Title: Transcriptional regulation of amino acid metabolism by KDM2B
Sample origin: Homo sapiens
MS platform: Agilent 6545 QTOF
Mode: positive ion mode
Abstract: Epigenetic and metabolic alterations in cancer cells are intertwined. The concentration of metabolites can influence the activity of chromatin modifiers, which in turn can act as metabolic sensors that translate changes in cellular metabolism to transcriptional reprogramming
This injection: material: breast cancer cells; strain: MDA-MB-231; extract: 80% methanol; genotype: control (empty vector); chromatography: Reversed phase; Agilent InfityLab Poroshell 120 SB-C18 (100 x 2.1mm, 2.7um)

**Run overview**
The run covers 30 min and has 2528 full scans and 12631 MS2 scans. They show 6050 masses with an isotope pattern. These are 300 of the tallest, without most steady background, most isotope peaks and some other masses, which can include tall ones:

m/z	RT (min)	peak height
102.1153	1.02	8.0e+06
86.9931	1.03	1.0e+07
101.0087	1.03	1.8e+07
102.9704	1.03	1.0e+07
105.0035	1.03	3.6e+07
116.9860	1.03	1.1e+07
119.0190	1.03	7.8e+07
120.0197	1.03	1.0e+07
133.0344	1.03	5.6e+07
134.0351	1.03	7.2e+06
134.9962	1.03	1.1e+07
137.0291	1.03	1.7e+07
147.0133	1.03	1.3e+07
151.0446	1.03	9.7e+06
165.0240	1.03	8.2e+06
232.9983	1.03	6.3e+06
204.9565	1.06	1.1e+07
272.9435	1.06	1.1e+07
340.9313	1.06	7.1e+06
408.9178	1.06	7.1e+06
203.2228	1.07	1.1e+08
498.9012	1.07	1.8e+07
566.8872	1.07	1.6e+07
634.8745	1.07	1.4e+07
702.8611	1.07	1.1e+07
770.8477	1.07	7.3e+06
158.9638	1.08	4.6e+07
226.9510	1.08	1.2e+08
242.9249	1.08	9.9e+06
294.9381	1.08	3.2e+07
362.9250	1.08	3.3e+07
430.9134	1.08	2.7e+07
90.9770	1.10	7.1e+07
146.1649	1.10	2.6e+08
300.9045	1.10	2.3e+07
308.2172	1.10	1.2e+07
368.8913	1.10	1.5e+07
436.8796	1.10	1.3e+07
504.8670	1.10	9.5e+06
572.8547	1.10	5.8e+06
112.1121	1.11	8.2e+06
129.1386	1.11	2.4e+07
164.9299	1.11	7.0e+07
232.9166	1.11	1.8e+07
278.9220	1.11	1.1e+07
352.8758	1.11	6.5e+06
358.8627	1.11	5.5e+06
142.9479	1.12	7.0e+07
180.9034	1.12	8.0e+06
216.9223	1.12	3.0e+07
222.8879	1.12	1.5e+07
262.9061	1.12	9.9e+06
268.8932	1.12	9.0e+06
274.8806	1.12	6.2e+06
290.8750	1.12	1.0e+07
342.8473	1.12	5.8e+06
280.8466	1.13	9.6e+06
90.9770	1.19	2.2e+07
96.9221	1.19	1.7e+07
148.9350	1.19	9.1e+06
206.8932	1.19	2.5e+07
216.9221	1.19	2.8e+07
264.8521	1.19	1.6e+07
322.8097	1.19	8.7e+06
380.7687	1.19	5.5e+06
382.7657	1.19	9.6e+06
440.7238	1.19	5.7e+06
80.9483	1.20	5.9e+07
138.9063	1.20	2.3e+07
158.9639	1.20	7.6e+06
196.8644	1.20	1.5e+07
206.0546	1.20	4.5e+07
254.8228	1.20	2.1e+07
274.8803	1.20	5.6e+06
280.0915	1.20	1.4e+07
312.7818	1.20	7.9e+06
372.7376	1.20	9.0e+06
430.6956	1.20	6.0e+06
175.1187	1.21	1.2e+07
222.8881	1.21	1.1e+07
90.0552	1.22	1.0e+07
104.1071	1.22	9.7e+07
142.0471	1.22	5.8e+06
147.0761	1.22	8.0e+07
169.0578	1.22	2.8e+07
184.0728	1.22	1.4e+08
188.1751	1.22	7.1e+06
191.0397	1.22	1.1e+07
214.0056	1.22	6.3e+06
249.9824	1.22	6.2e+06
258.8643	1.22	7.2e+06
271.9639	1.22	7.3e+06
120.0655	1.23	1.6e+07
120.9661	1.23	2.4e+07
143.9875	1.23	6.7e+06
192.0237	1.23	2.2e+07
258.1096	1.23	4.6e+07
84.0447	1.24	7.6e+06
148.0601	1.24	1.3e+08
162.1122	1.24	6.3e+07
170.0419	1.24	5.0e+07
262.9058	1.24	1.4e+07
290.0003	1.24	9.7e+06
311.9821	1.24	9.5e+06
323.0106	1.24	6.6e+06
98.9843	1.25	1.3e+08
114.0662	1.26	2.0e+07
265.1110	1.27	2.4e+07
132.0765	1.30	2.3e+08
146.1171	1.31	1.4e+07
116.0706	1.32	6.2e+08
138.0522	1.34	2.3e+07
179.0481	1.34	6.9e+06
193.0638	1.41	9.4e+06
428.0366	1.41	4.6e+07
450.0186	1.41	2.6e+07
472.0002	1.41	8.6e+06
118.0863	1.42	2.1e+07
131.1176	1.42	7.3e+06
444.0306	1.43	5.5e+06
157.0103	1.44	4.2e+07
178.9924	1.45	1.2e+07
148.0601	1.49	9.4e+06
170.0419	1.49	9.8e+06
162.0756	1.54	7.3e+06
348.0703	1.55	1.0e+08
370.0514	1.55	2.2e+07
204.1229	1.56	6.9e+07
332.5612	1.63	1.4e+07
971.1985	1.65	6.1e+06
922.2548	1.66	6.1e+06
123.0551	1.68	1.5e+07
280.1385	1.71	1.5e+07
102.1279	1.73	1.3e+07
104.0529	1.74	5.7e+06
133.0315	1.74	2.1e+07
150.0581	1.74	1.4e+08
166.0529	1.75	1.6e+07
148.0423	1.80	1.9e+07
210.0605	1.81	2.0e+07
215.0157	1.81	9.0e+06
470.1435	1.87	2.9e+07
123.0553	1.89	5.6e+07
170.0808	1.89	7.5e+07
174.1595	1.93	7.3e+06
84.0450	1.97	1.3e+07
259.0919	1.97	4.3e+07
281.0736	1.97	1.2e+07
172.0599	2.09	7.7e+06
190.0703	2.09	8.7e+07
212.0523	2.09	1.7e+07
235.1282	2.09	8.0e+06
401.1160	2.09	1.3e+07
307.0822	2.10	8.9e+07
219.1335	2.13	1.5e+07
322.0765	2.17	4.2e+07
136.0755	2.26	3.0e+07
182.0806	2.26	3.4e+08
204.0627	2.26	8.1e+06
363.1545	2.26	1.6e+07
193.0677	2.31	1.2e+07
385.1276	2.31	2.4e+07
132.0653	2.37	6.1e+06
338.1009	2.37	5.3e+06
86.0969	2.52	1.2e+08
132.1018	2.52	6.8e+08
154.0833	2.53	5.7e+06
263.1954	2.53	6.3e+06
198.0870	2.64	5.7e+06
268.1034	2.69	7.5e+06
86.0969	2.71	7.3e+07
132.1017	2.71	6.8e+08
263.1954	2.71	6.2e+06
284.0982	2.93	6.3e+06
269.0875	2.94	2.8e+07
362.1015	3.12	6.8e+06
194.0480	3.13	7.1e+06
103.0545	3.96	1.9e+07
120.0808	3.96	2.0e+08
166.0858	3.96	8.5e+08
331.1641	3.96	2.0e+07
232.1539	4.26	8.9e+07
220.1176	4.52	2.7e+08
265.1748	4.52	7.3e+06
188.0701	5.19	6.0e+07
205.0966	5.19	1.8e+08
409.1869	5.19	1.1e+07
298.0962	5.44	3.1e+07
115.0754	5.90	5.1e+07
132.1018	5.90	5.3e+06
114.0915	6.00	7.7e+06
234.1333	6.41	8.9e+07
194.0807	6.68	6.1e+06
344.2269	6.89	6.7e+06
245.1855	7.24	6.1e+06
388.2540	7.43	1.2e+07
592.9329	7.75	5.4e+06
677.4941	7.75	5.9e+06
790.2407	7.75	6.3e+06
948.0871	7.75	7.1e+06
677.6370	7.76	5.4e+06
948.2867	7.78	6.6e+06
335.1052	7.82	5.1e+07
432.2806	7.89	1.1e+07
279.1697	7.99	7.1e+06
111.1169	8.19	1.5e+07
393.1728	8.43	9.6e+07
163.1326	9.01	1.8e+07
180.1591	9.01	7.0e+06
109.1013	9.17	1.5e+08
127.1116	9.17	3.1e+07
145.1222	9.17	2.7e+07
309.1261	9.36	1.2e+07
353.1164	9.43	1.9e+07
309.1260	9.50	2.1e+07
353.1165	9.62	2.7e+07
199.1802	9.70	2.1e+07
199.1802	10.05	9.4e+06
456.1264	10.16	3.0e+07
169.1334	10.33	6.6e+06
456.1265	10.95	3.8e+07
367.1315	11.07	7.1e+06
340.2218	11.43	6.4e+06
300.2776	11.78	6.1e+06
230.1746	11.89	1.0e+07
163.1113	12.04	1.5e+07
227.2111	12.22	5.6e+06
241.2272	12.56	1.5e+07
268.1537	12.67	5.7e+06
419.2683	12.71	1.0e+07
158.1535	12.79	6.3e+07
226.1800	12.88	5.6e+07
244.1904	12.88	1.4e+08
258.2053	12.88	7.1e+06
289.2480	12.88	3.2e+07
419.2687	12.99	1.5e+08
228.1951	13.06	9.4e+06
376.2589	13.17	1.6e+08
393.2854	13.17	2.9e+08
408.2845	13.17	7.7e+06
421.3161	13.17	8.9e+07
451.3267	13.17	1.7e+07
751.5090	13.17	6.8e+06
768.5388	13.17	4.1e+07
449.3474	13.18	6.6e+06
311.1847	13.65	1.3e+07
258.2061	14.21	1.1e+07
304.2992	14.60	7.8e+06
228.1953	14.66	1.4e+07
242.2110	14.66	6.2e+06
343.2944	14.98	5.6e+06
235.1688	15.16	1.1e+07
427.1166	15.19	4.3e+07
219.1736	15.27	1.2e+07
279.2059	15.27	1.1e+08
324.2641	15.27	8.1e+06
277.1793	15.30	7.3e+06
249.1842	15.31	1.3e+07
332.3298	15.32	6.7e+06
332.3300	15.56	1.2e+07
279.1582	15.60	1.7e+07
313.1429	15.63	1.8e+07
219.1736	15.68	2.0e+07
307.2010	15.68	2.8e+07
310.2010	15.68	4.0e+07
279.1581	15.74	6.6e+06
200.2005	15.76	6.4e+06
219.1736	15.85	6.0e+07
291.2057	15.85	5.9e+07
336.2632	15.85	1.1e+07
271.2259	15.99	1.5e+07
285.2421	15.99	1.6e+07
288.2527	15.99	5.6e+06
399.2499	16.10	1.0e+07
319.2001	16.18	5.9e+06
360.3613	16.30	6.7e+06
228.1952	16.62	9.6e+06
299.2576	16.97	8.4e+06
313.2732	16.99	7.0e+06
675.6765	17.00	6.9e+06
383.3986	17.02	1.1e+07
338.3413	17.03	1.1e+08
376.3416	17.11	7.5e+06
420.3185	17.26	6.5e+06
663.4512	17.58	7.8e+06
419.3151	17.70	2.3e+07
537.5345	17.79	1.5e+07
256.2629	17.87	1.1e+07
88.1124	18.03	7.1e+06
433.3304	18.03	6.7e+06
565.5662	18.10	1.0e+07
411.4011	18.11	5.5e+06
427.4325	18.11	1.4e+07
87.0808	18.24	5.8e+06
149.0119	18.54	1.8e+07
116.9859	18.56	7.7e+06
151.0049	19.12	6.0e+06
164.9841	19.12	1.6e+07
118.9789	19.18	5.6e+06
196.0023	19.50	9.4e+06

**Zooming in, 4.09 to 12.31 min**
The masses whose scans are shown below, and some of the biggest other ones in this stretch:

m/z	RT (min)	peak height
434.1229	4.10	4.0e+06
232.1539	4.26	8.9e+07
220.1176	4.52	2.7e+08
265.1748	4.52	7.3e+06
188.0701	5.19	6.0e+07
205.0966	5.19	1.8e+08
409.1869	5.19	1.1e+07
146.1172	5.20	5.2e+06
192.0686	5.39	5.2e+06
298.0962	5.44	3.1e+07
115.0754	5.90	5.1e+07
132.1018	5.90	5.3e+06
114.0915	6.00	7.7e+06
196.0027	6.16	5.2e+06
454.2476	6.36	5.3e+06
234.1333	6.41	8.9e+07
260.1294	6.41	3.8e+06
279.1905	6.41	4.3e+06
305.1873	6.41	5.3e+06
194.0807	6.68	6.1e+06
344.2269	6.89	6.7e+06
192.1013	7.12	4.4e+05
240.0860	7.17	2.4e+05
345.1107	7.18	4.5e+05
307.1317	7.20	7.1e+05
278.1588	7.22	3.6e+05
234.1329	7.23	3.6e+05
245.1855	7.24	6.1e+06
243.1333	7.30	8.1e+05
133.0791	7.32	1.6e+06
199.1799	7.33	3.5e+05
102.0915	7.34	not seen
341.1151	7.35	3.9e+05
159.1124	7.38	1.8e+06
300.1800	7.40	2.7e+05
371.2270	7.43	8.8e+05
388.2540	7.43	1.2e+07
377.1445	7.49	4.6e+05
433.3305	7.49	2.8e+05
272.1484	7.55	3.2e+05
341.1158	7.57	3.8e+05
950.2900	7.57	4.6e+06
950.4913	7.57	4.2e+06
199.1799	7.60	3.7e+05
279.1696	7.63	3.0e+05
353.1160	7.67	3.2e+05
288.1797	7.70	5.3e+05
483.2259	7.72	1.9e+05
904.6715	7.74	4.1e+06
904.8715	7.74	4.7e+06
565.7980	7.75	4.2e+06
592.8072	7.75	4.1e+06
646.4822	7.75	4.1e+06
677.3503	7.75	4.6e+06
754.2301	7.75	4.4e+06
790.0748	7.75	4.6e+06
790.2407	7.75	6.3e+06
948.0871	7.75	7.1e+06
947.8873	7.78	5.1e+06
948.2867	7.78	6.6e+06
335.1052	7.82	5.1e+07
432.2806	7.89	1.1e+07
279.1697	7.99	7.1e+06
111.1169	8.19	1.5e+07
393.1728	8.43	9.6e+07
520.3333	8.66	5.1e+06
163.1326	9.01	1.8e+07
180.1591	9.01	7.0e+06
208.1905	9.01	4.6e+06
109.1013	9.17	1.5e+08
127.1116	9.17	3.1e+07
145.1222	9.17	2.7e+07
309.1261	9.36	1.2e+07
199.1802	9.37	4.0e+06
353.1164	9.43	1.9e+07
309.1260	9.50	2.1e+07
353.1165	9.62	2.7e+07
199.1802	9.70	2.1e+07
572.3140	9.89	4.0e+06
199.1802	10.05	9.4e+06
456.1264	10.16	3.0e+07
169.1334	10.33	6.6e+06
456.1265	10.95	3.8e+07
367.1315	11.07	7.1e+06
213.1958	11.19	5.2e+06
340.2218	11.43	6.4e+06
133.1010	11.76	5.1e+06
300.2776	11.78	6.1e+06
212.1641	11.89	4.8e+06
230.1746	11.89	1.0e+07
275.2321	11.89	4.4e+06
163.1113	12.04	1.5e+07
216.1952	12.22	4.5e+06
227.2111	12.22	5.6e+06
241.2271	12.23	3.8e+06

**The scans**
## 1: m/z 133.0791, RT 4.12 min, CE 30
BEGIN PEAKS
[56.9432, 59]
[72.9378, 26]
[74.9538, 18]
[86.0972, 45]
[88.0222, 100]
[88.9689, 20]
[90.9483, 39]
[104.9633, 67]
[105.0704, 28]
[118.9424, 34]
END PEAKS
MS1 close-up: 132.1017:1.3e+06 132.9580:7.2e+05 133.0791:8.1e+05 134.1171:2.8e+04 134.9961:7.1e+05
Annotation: Ion formula probably C5H13N2S+. Some main peaks are unassigned, so the spectrum may be mixed.

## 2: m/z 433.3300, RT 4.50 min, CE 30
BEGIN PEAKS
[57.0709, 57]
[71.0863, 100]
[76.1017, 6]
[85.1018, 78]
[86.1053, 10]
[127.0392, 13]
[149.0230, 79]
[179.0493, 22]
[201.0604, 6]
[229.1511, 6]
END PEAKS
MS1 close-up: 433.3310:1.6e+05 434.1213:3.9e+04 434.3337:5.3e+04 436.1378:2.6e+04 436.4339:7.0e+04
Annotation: [M+H]+ of C27H44O4; a weak lead is CCCCCCCCCCOC(=O)c1ccccc1C(=O)OCCC(C)CC(C)(C)C or something close to it. Estimated probability 0.52. Class: Benzene and substituted derivatives. A better scan would help confirm this.
Peak assignments: m/z 149.0230 C8H5O3+ | m/z 127.0392 C6H7O3+ | m/z 85.1018 C6H13+ | m/z 71.0863 C5H11+ | m/z 57.0709 C4H9+

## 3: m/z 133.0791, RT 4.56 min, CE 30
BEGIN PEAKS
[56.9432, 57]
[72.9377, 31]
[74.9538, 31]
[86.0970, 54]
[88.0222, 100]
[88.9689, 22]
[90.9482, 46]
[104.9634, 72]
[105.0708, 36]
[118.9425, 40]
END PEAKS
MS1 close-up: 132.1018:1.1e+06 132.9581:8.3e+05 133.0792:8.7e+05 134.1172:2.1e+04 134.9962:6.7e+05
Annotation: Ion formula probably C5H13N2S+. Some main peaks are unassigned, so the spectrum may be mixed.

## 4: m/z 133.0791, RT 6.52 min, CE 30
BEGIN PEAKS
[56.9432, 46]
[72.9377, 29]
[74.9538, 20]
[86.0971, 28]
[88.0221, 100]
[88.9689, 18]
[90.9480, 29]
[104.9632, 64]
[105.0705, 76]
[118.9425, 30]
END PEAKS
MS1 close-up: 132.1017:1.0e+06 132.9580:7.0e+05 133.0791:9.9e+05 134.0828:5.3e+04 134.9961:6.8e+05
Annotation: Ion formula probably C5H13N2S+. Some main peaks are unassigned, so the spectrum may be mixed.

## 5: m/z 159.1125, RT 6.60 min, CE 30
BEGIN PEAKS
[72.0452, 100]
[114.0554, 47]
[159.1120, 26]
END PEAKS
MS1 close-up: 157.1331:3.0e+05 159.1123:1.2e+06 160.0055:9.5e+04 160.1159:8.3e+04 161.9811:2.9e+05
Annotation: [M+H]+ of C7H14N2O2; a weak lead is N,N-dimethylmorpholine-4-carboxamide, CN(C)C(=O)N1CCOCC1 or something close to it. Estimated probability 0.51.
Peak assignments: m/z 159.1120 C7H15N2O2+ precursor | m/z 114.0554 C5H8NO2+ loss of C2H7N | m/z 72.0452 C3H6NO+ loss of C4H9NO
Ranked candidates for C7H14N2O2 [M+H]+: N,N-dimethylmorpholine-4-carboxamide, CN(C)C(=O)N1CCOCC1 0.40 | something else 0.60

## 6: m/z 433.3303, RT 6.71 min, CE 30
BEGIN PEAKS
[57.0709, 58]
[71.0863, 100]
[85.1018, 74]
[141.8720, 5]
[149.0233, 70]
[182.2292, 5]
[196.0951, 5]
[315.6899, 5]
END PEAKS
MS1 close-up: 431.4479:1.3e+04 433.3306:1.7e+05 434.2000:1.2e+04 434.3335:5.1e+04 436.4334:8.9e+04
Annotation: C27H45O4+; most likely C27H44O4 as [M+H]+. No structure assigned. Estimated probability 0.92.
Peak assignments: m/z 149.0233 C8H5O3+ | m/z 85.1018 C6H13+ | m/z 71.0863 C5H11+ | m/z 57.0709 C4H9+
Ranked candidates for C27H44O4 [M+H]+: CC(C)CCCCCCCOC(=O)c1ccccc1C(=O)OCCCCCCC(C)C 0.14 | 2-O-decyl 1-O-nonyl benzene-1,2-dicarboxylate, CCCCCCCCCCOC(=O)c1ccccc1C(=O)OCCCCCCCCC 0.09 | something else 0.77

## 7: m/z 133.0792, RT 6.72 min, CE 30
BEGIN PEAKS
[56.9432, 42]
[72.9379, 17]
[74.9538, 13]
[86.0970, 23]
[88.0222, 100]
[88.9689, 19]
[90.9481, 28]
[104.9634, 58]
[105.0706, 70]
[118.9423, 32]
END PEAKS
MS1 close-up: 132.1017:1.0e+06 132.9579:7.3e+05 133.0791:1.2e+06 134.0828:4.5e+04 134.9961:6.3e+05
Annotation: Ion formula probably C5H13N2S+. Some main peaks are unassigned, so the spectrum may be mixed.

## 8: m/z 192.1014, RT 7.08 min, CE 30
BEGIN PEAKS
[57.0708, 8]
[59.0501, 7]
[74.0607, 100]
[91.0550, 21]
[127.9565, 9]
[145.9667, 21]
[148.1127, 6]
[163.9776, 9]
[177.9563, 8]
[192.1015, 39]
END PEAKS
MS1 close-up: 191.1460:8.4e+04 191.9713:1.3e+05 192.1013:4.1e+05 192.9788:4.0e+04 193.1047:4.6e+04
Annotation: Composition C11H14NO2+; not identified further. Estimated probability 0.99. Class: Benzene and substituted derivatives.
Peak assignments: m/z 192.1015 C11H14NO2+ precursor | m/z 148.1127 C10H14N+ loss of CO2 | m/z 91.0550 C7H7+ | m/z 74.0607 C3H8NO+ | m/z 59.0501 C3H7O+ | m/z 57.0708 C4H9+

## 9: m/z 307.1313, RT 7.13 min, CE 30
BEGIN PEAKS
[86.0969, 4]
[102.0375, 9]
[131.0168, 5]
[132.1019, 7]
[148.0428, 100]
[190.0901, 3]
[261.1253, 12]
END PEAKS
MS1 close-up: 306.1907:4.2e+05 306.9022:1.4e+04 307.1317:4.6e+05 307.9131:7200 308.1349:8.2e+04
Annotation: C12H23N2O5S+; most likely C12H22N2O5S as [M+H]+. No structure assigned. Estimated probability 1.00.
Peak assignments: m/z 148.0428 C5H10NO2S+ | m/z 132.1019 C6H14NO2+ | m/z 131.0168 C5H7O2S+ | m/z 102.0375 C4H8NS+ | m/z 86.0969 C5H12N+

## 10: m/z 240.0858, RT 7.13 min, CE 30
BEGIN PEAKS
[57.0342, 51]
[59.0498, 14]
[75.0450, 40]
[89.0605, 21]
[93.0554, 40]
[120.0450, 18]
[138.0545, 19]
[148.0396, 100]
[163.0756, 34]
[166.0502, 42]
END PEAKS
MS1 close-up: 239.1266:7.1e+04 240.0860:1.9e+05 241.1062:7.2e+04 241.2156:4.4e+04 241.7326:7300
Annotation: C11H14NO5+; most likely C11H13NO5 as [M+H]+. No structure assigned. Estimated probability 0.86.
Peak assignments: m/z 166.0502 C8H8NO3+ loss of C3H6O2 | m/z 163.0756 C10H11O2+ loss of CH3NO3 | m/z 148.0396 C8H6NO2+ loss of C3H8O3 | m/z 138.0545 C7H8NO2+ | m/z 120.0450 C7H6NO+ | m/z 93.0554 C3H9O3+ | m/z 89.0605 C4H9O2+ | m/z 75.0450 C3H7O2+ | m/z 59.0498 C3H7O+ | m/z 57.0342 C3H5O+

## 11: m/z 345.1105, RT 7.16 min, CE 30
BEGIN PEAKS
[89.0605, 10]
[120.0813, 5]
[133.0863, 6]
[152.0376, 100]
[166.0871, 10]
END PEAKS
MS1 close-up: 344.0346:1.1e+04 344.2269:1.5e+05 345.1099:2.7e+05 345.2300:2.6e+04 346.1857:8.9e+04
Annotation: C14H21N2O6S+; most likely C14H20N2O6S as [M+H]+. No structure assigned. Estimated probability 0.99. Class: Carboxylic acids and derivatives.
Peak assignments: m/z 166.0871 C9H12NO2+ | m/z 152.0376 C4H10NO3S+ | m/z 133.0863 C6H13O3+ | m/z 120.0813 C8H10N+ | m/z 89.0605 C4H9O2+
Ranked candidates for C14H20N2O6S [M+H]+: CC(NCCS(=O)(=O)O)C(=O)NC(Cc1ccccc1)C(=O)O (in silico) 0.21 | something else 0.79

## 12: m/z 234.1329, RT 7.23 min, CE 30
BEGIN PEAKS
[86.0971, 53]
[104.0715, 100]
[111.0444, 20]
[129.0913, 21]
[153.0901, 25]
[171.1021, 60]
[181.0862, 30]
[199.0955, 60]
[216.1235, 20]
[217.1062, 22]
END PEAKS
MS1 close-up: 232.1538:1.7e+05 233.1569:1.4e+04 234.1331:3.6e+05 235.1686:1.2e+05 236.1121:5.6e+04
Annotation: Composition C10H20NO5+; not identified further. Estimated probability 1.00.
Peak assignments: m/z 216.1235 C10H18NO4+ loss of H2O | m/z 181.0862 C10H13O3+ loss of 2 H2O + NH3 | m/z 171.1021 C9H15O3+ loss of CH5NO2 | m/z 129.0913 C7H13O2+ | m/z 111.0444 C6H7O2+

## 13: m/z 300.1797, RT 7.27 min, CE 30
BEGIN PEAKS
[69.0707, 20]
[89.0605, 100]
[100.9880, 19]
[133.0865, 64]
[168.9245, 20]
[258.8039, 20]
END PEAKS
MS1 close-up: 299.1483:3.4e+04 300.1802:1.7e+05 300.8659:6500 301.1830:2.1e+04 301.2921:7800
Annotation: Composition C15H26NO5+; not identified further. Estimated probability 0.94.
Peak assignments: m/z 133.0865 C6H13O3+ | m/z 100.9880 C3HO4+ | m/z 89.0605 C4H9O2+ | m/z 69.0707 C5H9+

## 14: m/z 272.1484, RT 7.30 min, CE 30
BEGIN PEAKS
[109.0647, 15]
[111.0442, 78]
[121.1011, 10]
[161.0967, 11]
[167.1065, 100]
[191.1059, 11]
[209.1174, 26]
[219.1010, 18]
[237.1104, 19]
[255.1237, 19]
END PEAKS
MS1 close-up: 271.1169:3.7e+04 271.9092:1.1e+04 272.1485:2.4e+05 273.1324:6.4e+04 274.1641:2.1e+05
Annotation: C13H22NO5+; most likely C13H18O5 as [M+NH4]+. No structure assigned. Estimated probability 0.96.
Peak assignments: m/z 255.1237 C13H19O5+ loss of NH3 | m/z 209.1174 C12H17O3+ loss of CH5NO2 | m/z 167.1065 C10H15O2+ | m/z 161.0967 C11H13O+ | m/z 121.1011 C9H13+ | m/z 111.0442 C6H7O2+ | m/z 109.0647 C7H9O+

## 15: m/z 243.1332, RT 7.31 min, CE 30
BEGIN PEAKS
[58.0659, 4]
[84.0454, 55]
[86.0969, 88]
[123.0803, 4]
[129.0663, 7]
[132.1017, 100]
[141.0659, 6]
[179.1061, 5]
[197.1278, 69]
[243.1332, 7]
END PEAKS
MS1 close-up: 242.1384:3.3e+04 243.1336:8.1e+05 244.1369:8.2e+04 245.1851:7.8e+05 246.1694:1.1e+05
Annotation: C11H19N2O4+; most likely C11H18N2O4 as [M+H]+. No structure assigned. Estimated probability 0.91. Class: Carboxylic acids and derivatives.
Peak assignments: m/z 243.1332 C11H19N2O4+ precursor | m/z 141.0659 C6H9N2O2+ | m/z 132.1017 C6H14NO2+ | m/z 129.0663 C5H9N2O2+ | m/z 123.0803 C8H11O+ | m/z 86.0969 C5H12N+ | m/z 84.0454 C4H6NO+ | m/z 58.0659 C3H8N+
Ranked candidates for C11H18N2O4 [M+H]+: Pyroglutamylleucine, CC(C)CC(NC(=O)C1CCC(=O)N1)C(=O)O 0.13 | CC(C)CC1NC(=O)C(CCC(=O)O)NC1=O 0.03 | something else 0.84

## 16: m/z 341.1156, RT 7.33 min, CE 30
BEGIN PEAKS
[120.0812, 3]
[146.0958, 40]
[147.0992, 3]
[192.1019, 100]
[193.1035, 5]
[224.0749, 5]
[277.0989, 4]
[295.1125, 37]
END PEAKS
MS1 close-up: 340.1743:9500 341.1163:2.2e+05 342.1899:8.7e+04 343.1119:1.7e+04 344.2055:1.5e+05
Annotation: C15H21N2O5S+; most likely C15H20N2O5S as [M+H]+. No structure assigned. Estimated probability 1.00.
Peak assignments: m/z 295.1125 C14H19N2O3S+ loss of CH2O2 | m/z 224.0749 C11H14NO2S+ | m/z 192.1019 C11H14NO2+
Ranked candidates for C15H20N2O5S [M+H]+: CC(NC(Cc1ccccc1)C(=O)O)C(=O)NC(CS)C(=O)O (in silico) 0.15 | CC(NC(Cc1ccccc1)C(=O)NC(CS)C(=O)O)C(=O)O (in silico) 0.04 | something else 0.81

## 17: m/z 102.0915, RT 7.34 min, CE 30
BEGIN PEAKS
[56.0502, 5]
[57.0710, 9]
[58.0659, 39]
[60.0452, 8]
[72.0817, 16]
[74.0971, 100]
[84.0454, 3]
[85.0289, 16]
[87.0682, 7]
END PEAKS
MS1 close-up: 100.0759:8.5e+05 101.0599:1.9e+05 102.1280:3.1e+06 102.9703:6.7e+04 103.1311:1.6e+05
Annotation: Composition C5H12NO+; not identified further. Estimated probability 0.93.
Peak assignments: m/z 74.0971 C4H12N+ loss of CO | m/z 72.0817 C4H10N+ loss of CH2O | m/z 60.0452 C2H6NO+ loss of C3H6 | m/z 58.0659 C3H8N+ loss of C2H4O | m/z 57.0710 C4H9+ loss of CH3NO | m/z 56.0502 C3H6N+ loss of C2H6O

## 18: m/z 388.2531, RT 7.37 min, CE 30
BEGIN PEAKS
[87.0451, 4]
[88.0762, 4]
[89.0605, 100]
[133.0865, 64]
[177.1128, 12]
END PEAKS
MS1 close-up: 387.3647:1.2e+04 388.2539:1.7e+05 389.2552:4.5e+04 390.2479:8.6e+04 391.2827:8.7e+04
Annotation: C16H34O9, seen as [M+NH4]+; assigned to Octaethylene glycol, OCCOCCOCCOCCOCCOCCOCCOCCO. Estimated probability 0.91.
Peak assignments: m/z 177.1128 C8H17O4+ (piece *CCOCCOCCOCCO) | m/z 133.0865 C6H13O3+ (piece *CCOCCOCCO) | m/z 89.0605 C4H9O2+ (piece *CCOCCO)
Ranked candidates for C16H34O9 [M+NH4]+: Octaethylene glycol, OCCOCCOCCOCCOCCOCCOCCOCCO 0.91 | something else 0.09

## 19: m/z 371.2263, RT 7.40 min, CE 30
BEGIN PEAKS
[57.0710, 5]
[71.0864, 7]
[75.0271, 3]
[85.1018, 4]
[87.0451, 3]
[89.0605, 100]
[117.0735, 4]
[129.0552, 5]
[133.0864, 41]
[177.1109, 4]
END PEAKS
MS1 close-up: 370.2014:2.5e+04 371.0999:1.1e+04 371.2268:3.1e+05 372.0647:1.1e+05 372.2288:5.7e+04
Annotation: Elutes with scan 18, and together they fit one molecule, C16H34O9, as [M+NH4]+ there and [M+H]+ here. Likely Octaethylene glycol, OCCOCCOCCOCCOCCOCCOCCOCCO (C16H34O9, [M+H]+). Estimated probability 0.89.
Peak assignments: m/z 133.0864 C6H13O3+ (piece *CCOCCOCCO) | m/z 129.0552 C6H9O3+ | m/z 89.0605 C4H9O2+ (piece *CCOCCO) | m/z 85.1018 C6H13+ | m/z 71.0864 C5H11+ | m/z 57.0710 C4H9+
Ranked candidates for C16H34O9 [M+H]+: Octaethylene glycol, OCCOCCOCCOCCOCCOCCOCCOCCO 0.89 | something else 0.11

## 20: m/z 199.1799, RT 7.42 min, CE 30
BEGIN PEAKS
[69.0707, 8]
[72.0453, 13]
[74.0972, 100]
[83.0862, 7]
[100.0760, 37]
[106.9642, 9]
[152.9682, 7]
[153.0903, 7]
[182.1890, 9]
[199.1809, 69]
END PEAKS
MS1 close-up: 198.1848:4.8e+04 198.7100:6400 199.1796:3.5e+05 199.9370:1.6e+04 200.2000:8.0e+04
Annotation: C11H23N2O+; most likely C11H22N2O as [M+H]+. No structure assigned. Estimated probability 0.93.
Peak assignments: m/z 199.1809 C11H23N2O+ precursor | m/z 100.0760 C5H10NO+ loss of C6H13N | m/z 83.0862 C6H11+ | m/z 74.0972 C4H12N+ | m/z 72.0453 C3H6NO+ | m/z 69.0707 C5H9+
Ranked candidates for C11H22N2O [M+H]+: 3-cyclohexyl-1,1-diethylurea, CCN(CC)C(=O)NC1CCCCC1 0.16 | something else 0.84

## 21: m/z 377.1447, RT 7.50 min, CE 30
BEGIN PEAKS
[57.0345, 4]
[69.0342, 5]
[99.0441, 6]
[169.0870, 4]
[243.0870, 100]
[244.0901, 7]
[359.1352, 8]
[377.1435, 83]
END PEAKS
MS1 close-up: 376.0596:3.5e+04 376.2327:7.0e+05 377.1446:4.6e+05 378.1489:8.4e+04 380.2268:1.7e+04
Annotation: Riboflavin, C17H20N4O6, [M+H]+, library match (level 2). SMILES Cc1cc2nc3c(=O)[nH]c(=O)nc-3n(CC(O)C(O)C(O)CO)c2cc1C.
Peak assignments: m/z 377.1435 C17H21N4O6+ precursor | m/z 359.1352 C17H19N4O5+ loss of H2O | m/z 243.0870 C11H15O6+ | m/z 99.0441 C5H7O2+ | m/z 69.0342 C4H5O+ | m/z 57.0345 C3H5O+

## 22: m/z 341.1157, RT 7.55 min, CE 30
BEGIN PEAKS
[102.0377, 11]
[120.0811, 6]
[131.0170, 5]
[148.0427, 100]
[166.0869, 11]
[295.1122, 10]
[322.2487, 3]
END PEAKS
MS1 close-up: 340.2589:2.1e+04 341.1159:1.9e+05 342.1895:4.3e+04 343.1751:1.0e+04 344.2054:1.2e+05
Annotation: C15H21N2O5S+; most likely C15H20N2O5S as [M+H]+. No structure assigned. Estimated probability 1.00.
Peak assignments: m/z 295.1122 C14H19N2O3S+ loss of CH2O2 | m/z 166.0869 C9H12NO2+ | m/z 148.0427 C5H10NO2S+ | m/z 131.0170 C5H7O2S+ | m/z 120.0811 C8H10N+ | m/z 102.0377 C4H8NS+
Ranked candidates for C15H20N2O5S [M+H]+: CC(NC(CS)C(=O)O)C(=O)NC(Cc1ccccc1)C(=O)O (in silico) 0.07 | CC(NC(CS)C(=O)NC(Cc1ccccc1)C(=O)O)C(=O)O (in silico) 0.06 | something else 0.87

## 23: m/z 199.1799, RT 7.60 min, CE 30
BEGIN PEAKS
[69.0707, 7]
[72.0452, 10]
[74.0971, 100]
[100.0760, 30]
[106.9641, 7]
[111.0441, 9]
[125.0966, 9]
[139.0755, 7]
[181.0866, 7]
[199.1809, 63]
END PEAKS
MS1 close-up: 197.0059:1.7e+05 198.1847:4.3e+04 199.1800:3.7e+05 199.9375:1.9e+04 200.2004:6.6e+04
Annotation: C11H23N2O+; most likely C11H22N2O as [M+H]+. No structure assigned. Estimated probability 0.92. Class: Organic carbonic acids and derivatives.
Peak assignments: m/z 199.1809 C11H23N2O+ precursor | m/z 125.0966 C8H13O+ loss of C3H10N2 | m/z 100.0760 C5H10NO+ loss of C6H13N | m/z 74.0971 C4H12N+ | m/z 72.0452 C3H6NO+ | m/z 69.0707 C5H9+
Ranked candidates for C11H22N2O [M+H]+: 3-cyclohexyl-1,1-diethylurea, CCN(CC)C(=O)NC1CCCCC1 0.16 | something else 0.84

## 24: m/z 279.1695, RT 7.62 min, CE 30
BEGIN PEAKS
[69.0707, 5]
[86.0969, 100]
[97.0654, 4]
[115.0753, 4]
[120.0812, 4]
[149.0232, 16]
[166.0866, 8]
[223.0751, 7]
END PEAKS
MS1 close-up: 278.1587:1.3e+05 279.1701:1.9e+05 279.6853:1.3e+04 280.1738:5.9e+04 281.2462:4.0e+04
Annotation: C15H23N2O3+; most likely C15H22N2O3 as [M+H]+. No structure assigned. Estimated probability 0.98.
Peak assignments: m/z 166.0866 C9H12NO2+ | m/z 149.0232 C8H5O3+ | m/z 115.0753 C6H11O2+ | m/z 97.0654 C6H9O+ | m/z 86.0969 C5H12N+ | m/z 69.0707 C5H9+
Ranked candidates for C15H22N2O3 [M+H]+: H-Ile-Phe, CCC(C)C(N)C(=O)NC(Cc1ccccc1)C(=O)O 0.17 | H-Leu-Phe-OH, CC(C)CC(N)C(=O)NC(Cc1ccccc1)C(=O)O 0.06 | something else 0.77

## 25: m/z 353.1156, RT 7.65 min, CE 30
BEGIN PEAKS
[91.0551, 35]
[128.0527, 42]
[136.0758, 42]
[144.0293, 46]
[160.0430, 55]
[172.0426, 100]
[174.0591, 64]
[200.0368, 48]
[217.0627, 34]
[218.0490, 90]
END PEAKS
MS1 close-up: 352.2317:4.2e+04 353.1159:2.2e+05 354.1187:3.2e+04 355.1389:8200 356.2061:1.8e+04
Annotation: C16H21N2O5S+; most likely C16H20N2O5S as [M+H]+. No structure assigned. Estimated probability 0.96. Class: Carboxylic acids and derivatives.
Peak assignments: m/z 218.0490 C8H12NO4S+ | m/z 174.0591 C7H12NO2S+ | m/z 172.0426 C7H10NO2S+ | m/z 160.0430 C6H10NO2S+ | m/z 144.0293 C5H6NO4+ | m/z 136.0758 C8H10NO+ | m/z 128.0527 C6H10NS+ | m/z 91.0551 C7H7+
Ranked candidates for C16H20N2O5S [M+H]+: Benzylpenicilloic acid, CC1(C)SC(C(NC(=O)Cc2ccccc2)C(=O)O)NC1C(=O)O 0.43 | CC1(C)C(C(=O)O)N2C(=O)C(NC(=O)Cc3ccccc3)C2[SH]1O 0.10 | CC(C)(S)C(NC=C(NC(=O)Cc1ccccc1)C(=O)O)C(=O)O 0.03 | something else 0.44

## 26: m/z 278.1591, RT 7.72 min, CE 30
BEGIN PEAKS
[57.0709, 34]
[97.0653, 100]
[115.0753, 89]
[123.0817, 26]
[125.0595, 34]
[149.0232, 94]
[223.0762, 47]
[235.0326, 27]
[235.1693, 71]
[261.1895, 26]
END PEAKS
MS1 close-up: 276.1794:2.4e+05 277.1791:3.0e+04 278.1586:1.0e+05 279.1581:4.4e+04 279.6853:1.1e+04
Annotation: Composition C12H24NO6+; not identified further. Another ion of the same compound would help confirm this. Estimated probability 0.93.
Peak assignments: m/z 149.0232 C8H5O3+ | m/z 125.0595 C7H9O2+ | m/z 123.0817 C8H11O+ | m/z 115.0753 C6H11O2+ | m/z 97.0653 C6H9O+ | m/z 57.0709 C4H9+

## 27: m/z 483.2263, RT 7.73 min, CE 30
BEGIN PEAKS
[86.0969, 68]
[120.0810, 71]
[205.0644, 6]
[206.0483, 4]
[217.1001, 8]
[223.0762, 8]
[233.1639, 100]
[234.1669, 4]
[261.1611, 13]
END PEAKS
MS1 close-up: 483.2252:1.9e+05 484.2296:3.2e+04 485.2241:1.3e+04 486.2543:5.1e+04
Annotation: Composition C22H35N4O6S+; not identified further. Estimated probability 0.99. Class: Polypeptides.
Peak assignments: m/z 261.1611 C15H21N2O2+ | m/z 206.0483 C7H12NO4S+ | m/z 205.0644 C7H13N2O3S+ | m/z 120.0810 C8H10N+ | m/z 86.0969 C5H12N+

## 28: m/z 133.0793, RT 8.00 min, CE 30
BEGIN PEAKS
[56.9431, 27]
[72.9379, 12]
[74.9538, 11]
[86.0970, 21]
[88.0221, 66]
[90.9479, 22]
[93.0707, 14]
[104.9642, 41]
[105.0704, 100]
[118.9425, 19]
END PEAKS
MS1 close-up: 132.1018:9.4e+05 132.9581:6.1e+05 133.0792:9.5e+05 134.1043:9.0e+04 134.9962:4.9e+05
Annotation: Ion formula probably C5H13N2S+. Some main peaks are unassigned, so the spectrum may be mixed.

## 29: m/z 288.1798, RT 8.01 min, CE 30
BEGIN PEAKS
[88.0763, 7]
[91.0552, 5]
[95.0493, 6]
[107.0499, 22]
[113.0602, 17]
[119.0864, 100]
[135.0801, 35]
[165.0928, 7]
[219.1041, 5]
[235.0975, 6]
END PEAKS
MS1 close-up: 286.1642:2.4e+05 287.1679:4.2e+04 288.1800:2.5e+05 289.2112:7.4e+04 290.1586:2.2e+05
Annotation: C14H26NO5+; most likely C14H22O5 as [M+NH4]+. No structure assigned. Estimated probability 0.72.
Peak assignments: m/z 135.0801 C9H11O+ | m/z 119.0864 C9H11+ | m/z 113.0602 C6H9O2+ | m/z 107.0499 C7H7O+ | m/z 95.0493 C6H7O+ | m/z 91.0552 C7H7+

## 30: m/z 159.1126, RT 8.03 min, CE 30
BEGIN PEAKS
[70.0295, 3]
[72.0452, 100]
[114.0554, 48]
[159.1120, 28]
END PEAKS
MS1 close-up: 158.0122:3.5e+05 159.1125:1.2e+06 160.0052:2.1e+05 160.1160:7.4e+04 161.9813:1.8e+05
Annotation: [M+H]+ of C7H14N2O2; a weak lead is N,N-dimethylmorpholine-4-carboxamide, CN(C)C(=O)N1CCOCC1 or something close to it. Estimated probability 0.51.
Peak assignments: m/z 159.1120 C7H15N2O2+ precursor | m/z 114.0554 C5H8NO2+ loss of C2H7N | m/z 72.0452 C3H6NO+ loss of C4H9NO
Ranked candidates for C7H14N2O2 [M+H]+: N,N-dimethylmorpholine-4-carboxamide, CN(C)C(=O)N1CCOCC1 0.39 | something else 0.61

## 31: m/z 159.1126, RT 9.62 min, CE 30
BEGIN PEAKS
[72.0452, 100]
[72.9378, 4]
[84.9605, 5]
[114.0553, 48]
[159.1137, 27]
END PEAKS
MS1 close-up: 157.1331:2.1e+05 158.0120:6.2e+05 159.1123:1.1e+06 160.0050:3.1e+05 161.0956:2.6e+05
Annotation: [M+H]+ of C7H14N2O2; best candidate, uncertain: N,N-dimethylmorpholine-4-carboxamide, CN(C)C(=O)N1CCOCC1. Estimated probability 0.55.
Peak assignments: m/z 159.1137 C7H15N2O2+ precursor | m/z 114.0553 C5H8NO2+ loss of C2H7N | m/z 72.0452 C3H6NO+ loss of C4H9NO
Ranked candidates for C7H14N2O2 [M+H]+: N,N-dimethylmorpholine-4-carboxamide, CN(C)C(=O)N1CCOCC1 0.55 | something else 0.45

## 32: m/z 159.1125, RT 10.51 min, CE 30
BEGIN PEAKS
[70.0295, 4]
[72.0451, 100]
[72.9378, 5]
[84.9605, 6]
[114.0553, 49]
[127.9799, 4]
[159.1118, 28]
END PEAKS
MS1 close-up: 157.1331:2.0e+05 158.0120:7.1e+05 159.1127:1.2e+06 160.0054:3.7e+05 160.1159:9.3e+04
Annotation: [M+H]+ of C7H14N2O2; best candidate, uncertain: N,N-dimethylmorpholine-4-carboxamide, CN(C)C(=O)N1CCOCC1. Estimated probability 0.55.
Peak assignments: m/z 159.1118 C7H15N2O2+ precursor | m/z 114.0553 C5H8NO2+ loss of C2H7N | m/z 72.0451 C3H6NO+ loss of C4H9NO
Ranked candidates for C7H14N2O2 [M+H]+: N,N-dimethylmorpholine-4-carboxamide, CN(C)C(=O)N1CCOCC1 0.55 | something else 0.45

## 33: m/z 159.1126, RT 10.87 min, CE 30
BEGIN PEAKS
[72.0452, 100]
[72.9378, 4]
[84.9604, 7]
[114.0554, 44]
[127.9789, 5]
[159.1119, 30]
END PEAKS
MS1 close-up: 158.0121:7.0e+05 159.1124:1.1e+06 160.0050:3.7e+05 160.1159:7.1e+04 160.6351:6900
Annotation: [M+H]+ of C7H14N2O2; best candidate, uncertain: N,N-dimethylmorpholine-4-carboxamide, CN(C)C(=O)N1CCOCC1. Estimated probability 0.55.
Peak assignments: m/z 159.1119 C7H15N2O2+ precursor | m/z 114.0554 C5H8NO2+ loss of C2H7N | m/z 72.0452 C3H6NO+ loss of C4H9NO
Ranked candidates for C7H14N2O2 [M+H]+: N,N-dimethylmorpholine-4-carboxamide, CN(C)C(=O)N1CCOCC1 0.55 | something else 0.45

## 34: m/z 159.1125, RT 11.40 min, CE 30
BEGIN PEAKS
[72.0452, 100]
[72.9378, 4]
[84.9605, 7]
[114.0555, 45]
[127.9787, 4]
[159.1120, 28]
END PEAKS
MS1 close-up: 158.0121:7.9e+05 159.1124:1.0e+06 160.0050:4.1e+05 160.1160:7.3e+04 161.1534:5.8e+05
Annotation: [M+H]+ of C7H14N2O2; best candidate, uncertain: N,N-dimethylmorpholine-4-carboxamide, CN(C)C(=O)N1CCOCC1. Estimated probability 0.55.
Peak assignments: m/z 159.1120 C7H15N2O2+ precursor | m/z 114.0555 C5H8NO2+ loss of C2H7N | m/z 72.0452 C3H6NO+ loss of C4H9NO
Ranked candidates for C7H14N2O2 [M+H]+: N,N-dimethylmorpholine-4-carboxamide, CN(C)C(=O)N1CCOCC1 0.55 | something else 0.45

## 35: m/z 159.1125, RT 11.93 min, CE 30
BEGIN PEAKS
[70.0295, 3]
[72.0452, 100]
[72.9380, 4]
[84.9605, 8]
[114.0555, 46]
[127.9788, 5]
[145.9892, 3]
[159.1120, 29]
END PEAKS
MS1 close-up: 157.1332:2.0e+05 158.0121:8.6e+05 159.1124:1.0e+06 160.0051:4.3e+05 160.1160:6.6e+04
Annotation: [M+H]+ of C7H14N2O2; best candidate, uncertain: N,N-dimethylmorpholine-4-carboxamide, CN(C)C(=O)N1CCOCC1. Estimated probability 0.55.
Peak assignments: m/z 159.1120 C7H15N2O2+ precursor | m/z 114.0555 C5H8NO2+ loss of C2H7N | m/z 72.0452 C3H6NO+ loss of C4H9NO
Ranked candidates for C7H14N2O2 [M+H]+: N,N-dimethylmorpholine-4-carboxamide, CN(C)C(=O)N1CCOCC1 0.55 | something else 0.45

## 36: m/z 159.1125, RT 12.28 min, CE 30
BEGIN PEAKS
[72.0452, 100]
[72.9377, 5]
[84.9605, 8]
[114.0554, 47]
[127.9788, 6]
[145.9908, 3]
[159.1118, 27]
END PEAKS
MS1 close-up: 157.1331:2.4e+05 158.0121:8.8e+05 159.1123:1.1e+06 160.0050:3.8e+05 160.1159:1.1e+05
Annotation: [M+H]+ of C7H14N2O2; best candidate, uncertain: N,N-dimethylmorpholine-4-carboxamide, CN(C)C(=O)N1CCOCC1. Estimated probability 0.55.
Peak assignments: m/z 159.1118 C7H15N2O2+ precursor | m/z 114.0554 C5H8NO2+ loss of C2H7N | m/z 72.0452 C3H6NO+ loss of C4H9NO
Ranked candidates for C7H14N2O2 [M+H]+: N,N-dimethylmorpholine-4-carboxamide, CN(C)C(=O)N1CCOCC1 0.55 | something else 0.45

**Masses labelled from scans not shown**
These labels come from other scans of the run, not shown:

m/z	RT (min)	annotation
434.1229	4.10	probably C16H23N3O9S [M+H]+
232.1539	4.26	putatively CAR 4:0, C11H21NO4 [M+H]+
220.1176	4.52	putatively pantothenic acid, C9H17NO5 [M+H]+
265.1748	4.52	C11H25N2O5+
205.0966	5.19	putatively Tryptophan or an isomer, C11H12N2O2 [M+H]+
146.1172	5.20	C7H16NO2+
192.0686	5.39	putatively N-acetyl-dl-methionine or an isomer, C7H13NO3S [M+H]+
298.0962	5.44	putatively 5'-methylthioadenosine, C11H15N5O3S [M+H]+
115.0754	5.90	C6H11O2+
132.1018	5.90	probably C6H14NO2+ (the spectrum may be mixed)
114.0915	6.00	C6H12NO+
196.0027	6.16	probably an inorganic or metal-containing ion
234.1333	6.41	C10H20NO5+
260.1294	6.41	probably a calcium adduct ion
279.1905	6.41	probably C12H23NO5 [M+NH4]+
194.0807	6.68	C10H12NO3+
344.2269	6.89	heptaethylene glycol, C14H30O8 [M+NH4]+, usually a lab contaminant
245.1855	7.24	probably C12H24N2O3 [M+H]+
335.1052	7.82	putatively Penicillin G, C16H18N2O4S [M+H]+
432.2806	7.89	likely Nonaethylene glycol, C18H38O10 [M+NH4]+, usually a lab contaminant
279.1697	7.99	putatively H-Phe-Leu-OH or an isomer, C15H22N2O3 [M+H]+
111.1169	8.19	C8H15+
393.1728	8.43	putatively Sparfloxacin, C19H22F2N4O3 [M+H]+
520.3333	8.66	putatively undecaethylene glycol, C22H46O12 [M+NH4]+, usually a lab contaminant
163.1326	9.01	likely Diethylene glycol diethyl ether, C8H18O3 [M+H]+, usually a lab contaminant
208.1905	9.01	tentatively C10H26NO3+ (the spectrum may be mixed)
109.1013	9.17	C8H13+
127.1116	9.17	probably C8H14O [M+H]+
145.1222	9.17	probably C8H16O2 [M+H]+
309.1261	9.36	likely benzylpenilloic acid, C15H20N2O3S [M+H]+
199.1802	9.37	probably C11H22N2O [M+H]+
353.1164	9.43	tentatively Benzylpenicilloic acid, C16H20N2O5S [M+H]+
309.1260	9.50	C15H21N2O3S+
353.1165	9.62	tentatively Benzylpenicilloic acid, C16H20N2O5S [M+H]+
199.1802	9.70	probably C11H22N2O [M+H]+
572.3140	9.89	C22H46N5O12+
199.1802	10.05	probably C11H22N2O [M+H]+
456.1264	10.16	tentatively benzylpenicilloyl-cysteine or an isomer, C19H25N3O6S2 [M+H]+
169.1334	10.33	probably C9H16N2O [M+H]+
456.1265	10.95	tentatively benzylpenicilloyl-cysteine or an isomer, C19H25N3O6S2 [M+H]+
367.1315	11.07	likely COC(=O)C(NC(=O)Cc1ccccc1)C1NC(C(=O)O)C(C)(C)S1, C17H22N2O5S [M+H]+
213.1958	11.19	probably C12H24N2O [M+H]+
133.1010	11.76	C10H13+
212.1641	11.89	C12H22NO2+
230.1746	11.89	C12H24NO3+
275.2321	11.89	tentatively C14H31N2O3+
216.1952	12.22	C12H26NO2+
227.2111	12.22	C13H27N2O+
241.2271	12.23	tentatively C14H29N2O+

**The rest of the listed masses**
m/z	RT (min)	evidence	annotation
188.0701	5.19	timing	probably [M+H-NH3]+ of the molecule that gives 205.0966 (putatively Tryptophan or an isomer)
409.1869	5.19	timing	probably [2M+H]+ of the molecule that gives 205.0966 (putatively Tryptophan or an isomer)
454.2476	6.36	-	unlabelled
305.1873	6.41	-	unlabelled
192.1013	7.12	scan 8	C11H14NO2+
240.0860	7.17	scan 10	probably C11H13NO5 [M+H]+
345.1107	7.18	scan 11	probably C14H20N2O6S [M+H]+
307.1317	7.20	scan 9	probably C12H22N2O5S [M+H]+
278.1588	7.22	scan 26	probably C12H24NO6+
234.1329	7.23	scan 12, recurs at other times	C10H20NO5+ (perhaps background, or a peak's tail)
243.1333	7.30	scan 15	probably C11H18N2O4 [M+H]+
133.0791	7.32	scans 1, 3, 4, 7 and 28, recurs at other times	tentatively C5H13N2S+ (the spectrum may be mixed) (perhaps background, or a peak's tail)
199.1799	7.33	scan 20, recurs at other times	probably C11H22N2O [M+H]+ (perhaps background, or a peak's tail)
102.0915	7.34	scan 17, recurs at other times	C5H12NO+ (not in the survey scan, so doubtful) (perhaps background, or a peak's tail)
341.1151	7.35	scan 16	probably C15H20N2O5S [M+H]+
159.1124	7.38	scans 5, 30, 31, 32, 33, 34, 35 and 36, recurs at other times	tentatively N,N-dimethylmorpholine-4-carboxamide or an isomer, C7H14N2O2 [M+H]+ (perhaps background, or a peak's tail)
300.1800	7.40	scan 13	C15H26NO5+
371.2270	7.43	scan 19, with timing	probably [M+H]+ of the molecule that gives 388.2540 (Octaethylene glycol), usually a lab contaminant
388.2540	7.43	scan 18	Octaethylene glycol, C16H34O9 [M+NH4]+, usually a lab contaminant
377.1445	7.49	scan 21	putatively Riboflavin, C17H20N4O6 [M+H]+
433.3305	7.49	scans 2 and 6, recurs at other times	tentatively CCCCCCCCCCOC(=O)c1ccccc1C(=O)OCCC(C)CC(C)(C)C or an isomer, C27H44O4 [M+H]+, usually a lab contaminant (perhaps background, or a peak's tail)
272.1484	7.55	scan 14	probably C13H18O5 [M+NH4]+
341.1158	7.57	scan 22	probably C15H20N2O5S [M+H]+
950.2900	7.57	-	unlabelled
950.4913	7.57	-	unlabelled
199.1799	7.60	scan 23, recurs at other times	probably C11H22N2O [M+H]+ (perhaps background, or a peak's tail)
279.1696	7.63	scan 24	probably C15H22N2O3 [M+H]+
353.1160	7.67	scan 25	probably C16H20N2O5S [M+H]+
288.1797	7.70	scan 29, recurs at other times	probably C14H22O5 [M+NH4]+ (perhaps background, or a peak's tail)
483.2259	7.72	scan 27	C22H35N4O6S+
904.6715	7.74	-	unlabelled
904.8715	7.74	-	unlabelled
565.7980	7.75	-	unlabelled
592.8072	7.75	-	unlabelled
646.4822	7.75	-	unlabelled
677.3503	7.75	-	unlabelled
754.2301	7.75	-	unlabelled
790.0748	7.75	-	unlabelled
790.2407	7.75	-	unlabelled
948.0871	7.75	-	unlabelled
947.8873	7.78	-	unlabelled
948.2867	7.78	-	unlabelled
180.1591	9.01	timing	probably [M+NH4]+ of the molecule that gives 163.1326 (likely Diethylene glycol diethyl ether), usually a lab contaminant
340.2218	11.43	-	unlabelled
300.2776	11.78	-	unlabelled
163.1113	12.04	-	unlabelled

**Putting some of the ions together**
- At 5.19 min, 3 masses probably come from one molecule, putatively Tryptophan or an isomer (C11H12N2O2): 205.0966 [M+H]+, 409.1869 [2M+H]+ and 188.0701 [M+H-NH3]+.
- At 7.43 min, 2 masses probably come from one molecule, Octaethylene glycol (C16H34O9), usually a lab contaminant: 388.2540 [M+NH4]+ and 371.2270 [M+H]+.
- At 9.01 min, 2 masses probably come from one molecule, likely Diethylene glycol diethyl ether (C8H18O3), usually a lab contaminant: 163.1326 [M+H]+ and 180.1591 [M+NH4]+.